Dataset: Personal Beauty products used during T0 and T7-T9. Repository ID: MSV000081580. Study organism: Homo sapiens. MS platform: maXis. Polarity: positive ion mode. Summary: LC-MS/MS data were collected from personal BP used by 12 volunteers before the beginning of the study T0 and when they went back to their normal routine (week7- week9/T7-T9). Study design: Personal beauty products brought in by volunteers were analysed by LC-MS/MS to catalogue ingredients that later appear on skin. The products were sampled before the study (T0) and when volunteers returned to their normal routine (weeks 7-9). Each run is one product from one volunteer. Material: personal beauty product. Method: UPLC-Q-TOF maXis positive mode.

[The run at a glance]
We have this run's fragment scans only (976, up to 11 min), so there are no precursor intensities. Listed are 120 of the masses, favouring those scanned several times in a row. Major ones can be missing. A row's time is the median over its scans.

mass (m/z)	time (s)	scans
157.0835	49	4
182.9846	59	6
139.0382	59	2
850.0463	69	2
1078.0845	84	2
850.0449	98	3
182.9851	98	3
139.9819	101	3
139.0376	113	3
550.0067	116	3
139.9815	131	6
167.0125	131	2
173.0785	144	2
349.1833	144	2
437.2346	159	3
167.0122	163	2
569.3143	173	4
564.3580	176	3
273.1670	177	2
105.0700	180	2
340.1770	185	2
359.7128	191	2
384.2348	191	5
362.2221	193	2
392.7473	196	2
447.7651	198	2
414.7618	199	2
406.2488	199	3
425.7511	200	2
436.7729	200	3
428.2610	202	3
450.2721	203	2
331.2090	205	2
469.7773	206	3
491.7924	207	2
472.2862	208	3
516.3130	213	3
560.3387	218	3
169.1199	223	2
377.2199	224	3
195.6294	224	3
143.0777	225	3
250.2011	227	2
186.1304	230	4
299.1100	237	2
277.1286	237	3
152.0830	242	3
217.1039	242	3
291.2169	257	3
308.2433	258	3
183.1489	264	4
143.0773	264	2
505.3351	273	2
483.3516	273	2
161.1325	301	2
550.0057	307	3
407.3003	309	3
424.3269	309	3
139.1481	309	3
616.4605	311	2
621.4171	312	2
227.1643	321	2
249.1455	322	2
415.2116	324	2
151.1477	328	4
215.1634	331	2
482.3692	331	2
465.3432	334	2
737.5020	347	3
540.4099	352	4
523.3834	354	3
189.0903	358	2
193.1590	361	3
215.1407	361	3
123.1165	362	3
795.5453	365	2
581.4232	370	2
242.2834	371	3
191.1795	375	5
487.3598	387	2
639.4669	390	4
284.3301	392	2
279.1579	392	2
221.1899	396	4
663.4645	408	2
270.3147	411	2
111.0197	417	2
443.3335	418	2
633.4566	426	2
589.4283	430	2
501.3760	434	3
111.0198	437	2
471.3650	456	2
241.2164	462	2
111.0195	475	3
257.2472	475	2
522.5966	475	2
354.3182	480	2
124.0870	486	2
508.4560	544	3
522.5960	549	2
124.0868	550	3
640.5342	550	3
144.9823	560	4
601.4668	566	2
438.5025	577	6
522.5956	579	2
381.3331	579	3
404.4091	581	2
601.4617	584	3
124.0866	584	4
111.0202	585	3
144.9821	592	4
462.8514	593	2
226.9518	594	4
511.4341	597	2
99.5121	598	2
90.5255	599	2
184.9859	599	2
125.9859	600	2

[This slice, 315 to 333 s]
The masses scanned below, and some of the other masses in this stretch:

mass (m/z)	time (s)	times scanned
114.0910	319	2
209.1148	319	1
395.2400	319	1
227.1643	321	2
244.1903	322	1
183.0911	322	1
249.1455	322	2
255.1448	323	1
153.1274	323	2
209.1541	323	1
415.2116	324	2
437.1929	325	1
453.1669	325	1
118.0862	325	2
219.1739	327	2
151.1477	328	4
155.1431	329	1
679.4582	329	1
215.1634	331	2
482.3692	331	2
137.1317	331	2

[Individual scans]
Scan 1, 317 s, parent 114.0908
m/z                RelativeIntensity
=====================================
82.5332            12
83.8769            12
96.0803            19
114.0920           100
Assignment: Composition C6H12NO+; not identified further. A better scan would help confirm this.

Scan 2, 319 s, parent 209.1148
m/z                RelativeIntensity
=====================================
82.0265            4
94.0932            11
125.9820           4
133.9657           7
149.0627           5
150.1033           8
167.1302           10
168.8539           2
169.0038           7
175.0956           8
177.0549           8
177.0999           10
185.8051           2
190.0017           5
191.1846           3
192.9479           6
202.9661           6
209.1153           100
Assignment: Ion formula probably C10H18NaO3+. This ion alone may not settle the call.

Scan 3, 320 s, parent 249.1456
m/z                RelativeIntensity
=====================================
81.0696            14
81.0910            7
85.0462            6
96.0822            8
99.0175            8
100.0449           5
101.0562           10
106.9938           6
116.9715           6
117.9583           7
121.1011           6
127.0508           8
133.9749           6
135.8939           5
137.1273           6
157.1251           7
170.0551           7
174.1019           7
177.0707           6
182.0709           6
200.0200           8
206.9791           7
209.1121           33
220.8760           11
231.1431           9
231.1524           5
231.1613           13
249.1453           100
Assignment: Composition C13H22NaO3+; not identified further. This ion alone may not settle the call.

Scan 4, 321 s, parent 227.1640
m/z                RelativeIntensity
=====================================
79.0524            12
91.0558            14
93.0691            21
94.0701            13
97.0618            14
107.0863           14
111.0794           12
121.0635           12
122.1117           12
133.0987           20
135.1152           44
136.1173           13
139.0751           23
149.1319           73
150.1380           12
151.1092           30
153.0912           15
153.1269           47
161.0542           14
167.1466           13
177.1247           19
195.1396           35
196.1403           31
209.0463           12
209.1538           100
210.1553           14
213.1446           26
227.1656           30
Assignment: Likely formula C13H22O3 ([M+H]+, ion C13H23O3+). A better scan would help confirm this.
Assigned peaks:
227.1656 C13H23O3+ precursor
209.1538 C13H21O2+
153.1269 C10H17O+
153.0912 C9H13O2+
149.1319 C11H17+
139.0751 C8H11O2+
135.1152 C10H15+
121.0635 C8H9O+
111.0794 C7H11O+
107.0863 C8H11+
93.0691 C7H9+

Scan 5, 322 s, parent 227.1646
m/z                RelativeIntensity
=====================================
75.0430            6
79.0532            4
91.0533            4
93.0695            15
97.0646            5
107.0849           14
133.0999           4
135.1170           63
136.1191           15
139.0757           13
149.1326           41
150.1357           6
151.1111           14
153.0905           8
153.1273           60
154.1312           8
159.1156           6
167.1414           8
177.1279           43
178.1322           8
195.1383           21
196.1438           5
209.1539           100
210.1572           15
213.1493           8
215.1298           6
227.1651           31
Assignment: Composition C13H23O3+; not identified further.
Assigned peaks:
227.1651 C13H23O3+ precursor
213.1493 C12H21O3+
209.1539 C13H21O2+
195.1383 C12H19O2+
177.1279 C12H17O+
167.1414 C11H19O+
159.1156 C12H15+
153.1273 C10H17O+
153.0905 C9H13O2+
151.1111 C10H15O+
149.1326 C11H17+
139.0757 C8H11O2+
135.1170 C10H15+
133.0999 C10H13+
107.0849 C8H11+
97.0646 C6H9O+
93.0695 C7H9+
91.0533 C7H7+
79.0532 C6H7+
75.0430 C3H7O2+

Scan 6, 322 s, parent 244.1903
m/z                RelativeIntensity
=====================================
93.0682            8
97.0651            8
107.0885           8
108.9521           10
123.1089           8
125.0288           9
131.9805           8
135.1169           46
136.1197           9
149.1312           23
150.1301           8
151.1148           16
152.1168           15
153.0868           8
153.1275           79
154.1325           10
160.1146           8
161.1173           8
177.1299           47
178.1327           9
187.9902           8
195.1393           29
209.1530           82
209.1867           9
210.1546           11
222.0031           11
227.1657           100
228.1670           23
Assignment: Elutes with scan 4, and together they fit one molecule, C13H22O3, as [M+H]+ there and [M+NH4]+ here. So this ion is probably C13H26NO3+.
Assigned peaks:
227.1657 C13H23O3+
209.1530 C13H21O2+
195.1393 C12H19O2+
161.1173 C8H17O3+
153.1275 C10H17O+
149.1312 C11H17+
135.1169 C10H15+
97.0651 C6H9O+

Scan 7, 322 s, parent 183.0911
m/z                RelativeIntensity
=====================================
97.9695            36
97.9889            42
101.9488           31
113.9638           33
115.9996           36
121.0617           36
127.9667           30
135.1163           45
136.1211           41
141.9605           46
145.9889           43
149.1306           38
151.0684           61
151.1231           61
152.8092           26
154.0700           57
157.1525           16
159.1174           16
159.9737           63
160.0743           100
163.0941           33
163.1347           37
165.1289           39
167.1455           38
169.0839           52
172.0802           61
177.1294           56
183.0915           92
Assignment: No confident match or formula.

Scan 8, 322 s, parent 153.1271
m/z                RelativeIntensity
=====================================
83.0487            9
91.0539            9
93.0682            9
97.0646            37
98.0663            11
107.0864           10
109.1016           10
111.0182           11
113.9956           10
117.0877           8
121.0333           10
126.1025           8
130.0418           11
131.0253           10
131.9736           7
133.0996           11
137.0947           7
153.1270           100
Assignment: Composition C10H17O+; not identified further. May be an in-source fragment.

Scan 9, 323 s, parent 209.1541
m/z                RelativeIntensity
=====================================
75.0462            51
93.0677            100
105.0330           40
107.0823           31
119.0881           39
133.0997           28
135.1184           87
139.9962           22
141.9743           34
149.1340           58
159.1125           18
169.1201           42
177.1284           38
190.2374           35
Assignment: Comes out with scan 4, and the two masses fit one molecule, C13H22O3, as [M+H]+ there and [M+H-H2O]+ here. So this ion is probably C13H21O2+.

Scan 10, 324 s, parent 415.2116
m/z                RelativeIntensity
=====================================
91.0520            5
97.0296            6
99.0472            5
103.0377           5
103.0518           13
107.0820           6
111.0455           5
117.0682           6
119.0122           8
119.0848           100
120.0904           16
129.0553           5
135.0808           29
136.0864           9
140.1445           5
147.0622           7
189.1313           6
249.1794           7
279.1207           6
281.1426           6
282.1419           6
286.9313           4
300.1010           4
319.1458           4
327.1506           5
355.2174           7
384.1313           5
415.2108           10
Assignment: Likely formula C24H30O6 ([M+H]+, ion C24H31O6+).
Assigned peaks:
415.2108 C24H31O6+ precursor
279.1207 C15H19O5+
135.0808 C9H11O+
129.0553 C6H9O3+
119.0848 C9H11+
103.0377 C4H7O3+
97.0296 C5H5O2+

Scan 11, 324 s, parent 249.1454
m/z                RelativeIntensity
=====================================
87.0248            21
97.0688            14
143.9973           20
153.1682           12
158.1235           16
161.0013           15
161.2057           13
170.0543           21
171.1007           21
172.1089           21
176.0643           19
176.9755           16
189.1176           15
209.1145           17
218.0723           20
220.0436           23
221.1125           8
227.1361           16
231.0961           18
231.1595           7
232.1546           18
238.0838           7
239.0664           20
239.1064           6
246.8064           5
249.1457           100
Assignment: Comes out with scan 4, and together they fit one molecule, C13H22O3, as [M+H]+ there and [M+Na]+ here. The ion is then C13H22NaO3+.

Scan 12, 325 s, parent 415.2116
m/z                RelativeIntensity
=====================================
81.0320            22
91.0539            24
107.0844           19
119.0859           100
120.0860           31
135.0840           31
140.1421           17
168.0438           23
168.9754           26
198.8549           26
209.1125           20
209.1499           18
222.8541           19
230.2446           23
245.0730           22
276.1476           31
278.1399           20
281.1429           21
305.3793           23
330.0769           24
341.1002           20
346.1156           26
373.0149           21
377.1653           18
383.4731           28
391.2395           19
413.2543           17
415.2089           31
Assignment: Composition C24H31O6+; not identified further. A better scan would help confirm this. Much of the strong signal is not assigned to this ion.

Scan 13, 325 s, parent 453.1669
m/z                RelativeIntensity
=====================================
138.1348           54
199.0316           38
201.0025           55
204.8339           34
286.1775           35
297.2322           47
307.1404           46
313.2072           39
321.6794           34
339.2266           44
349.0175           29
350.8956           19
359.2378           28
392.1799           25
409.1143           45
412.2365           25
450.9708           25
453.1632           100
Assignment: Comes out with scan 10, and together they fit one molecule, C24H30O6, as [M+H]+ there and [M+K]+ here. So this ion is probably C24H30KO6+.

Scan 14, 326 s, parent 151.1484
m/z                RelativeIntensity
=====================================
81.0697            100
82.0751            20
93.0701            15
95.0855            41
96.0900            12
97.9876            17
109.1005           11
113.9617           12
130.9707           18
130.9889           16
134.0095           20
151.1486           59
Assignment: Composition C11H19+; not identified further.
Assigned peaks:
151.1486 C11H19+ precursor
109.1005 C8H13+
95.0855 C7H11+
93.0701 C7H9+
81.0697 C6H9+

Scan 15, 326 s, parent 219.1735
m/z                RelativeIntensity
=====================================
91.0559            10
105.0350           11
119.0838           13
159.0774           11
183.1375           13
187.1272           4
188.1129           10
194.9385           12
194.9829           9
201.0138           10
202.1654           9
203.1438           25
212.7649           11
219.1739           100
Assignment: Ion formula probably C15H23O+. A better scan would help confirm this.

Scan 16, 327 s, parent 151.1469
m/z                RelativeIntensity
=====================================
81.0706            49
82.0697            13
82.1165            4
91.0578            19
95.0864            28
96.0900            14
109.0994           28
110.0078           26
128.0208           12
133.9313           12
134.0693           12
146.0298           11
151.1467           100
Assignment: Composition C11H19+; not identified further. A better scan would help confirm this.

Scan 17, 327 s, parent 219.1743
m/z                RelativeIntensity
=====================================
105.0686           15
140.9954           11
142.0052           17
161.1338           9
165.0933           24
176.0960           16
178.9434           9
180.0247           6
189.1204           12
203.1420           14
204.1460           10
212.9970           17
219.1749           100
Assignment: Composition C15H23O+; not identified further. A better scan would help confirm this.

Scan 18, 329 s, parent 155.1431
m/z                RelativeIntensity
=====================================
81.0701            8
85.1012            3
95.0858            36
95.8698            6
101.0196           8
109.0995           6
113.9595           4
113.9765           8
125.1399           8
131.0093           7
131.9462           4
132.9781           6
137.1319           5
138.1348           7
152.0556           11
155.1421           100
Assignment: Likely formula C10H18O ([M+H]+, ion C10H19O+).

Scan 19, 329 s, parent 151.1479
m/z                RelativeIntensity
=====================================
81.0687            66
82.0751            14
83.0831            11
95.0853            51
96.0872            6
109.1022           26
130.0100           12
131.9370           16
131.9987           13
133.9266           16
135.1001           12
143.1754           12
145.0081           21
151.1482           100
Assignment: Composition C11H19+; not identified further.
Assigned peaks:
151.1482 C11H19+ precursor
109.1022 C8H13+
95.0853 C7H11+
81.0687 C6H9+

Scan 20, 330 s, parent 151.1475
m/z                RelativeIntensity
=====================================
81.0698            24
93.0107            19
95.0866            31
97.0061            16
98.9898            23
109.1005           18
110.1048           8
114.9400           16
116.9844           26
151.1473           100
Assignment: Ion formula probably C11H19+.

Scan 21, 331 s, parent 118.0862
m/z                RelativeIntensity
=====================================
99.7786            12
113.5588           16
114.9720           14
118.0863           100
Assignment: Ion formula probably C5H12NO2+. A better scan would help confirm this.

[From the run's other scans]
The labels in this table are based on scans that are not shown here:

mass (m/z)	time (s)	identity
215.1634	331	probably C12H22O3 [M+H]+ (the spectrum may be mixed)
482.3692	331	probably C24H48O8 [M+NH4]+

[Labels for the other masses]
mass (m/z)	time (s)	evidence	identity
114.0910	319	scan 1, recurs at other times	probably C6H12NO+ (perhaps background, or a peak's tail)
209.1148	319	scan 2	tentatively C10H18NaO3+
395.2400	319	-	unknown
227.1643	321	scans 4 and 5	probably C13H22O3 [M+H]+
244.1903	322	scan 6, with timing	probably [M+NH4]+ of the molecule that gives 227.1643 (C13H22O3)
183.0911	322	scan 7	unknown
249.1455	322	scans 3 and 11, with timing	probably [M+Na]+ of the molecule that gives 227.1643 (C13H22O3)
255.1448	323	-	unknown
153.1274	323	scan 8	probably C10H17O+
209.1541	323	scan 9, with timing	probably [M+H-H2O]+ of the molecule that gives 227.1643 (C13H22O3)
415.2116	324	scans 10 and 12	probably C24H30O6 [M+H]+
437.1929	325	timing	probably [M+Na]+ of the molecule that gives 415.2116 (C24H30O6)
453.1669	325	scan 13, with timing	probably [M+K]+ of the molecule that gives 415.2116 (C24H30O6)
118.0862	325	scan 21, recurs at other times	tentatively C5H12NO2+ (perhaps background, or a peak's tail)
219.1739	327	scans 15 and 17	tentatively C15H23O+
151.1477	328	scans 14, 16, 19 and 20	C11H19+
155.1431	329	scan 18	probably C10H18O [M+H]+
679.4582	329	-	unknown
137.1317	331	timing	probably [M+H-H2O]+ of the molecule that gives 155.1431 (C10H18O)

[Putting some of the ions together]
- At 321 s, 4 masses probably come from one molecule, C13H22O3: 227.1643 [M+H]+, 249.1455 [M+Na]+, 244.1903 [M+NH4]+ and 209.1541 [M+H-H2O]+.
- At 324 s, 3 masses probably come from one molecule, C24H30O6: 415.2116 [M+H]+, 437.1929 [M+Na]+ and 453.1669 [M+K]+.
- At 329 s, 2 masses probably come from one molecule, C10H18O: 155.1431 [M+H]+ and 137.1317 [M+H-H2O]+.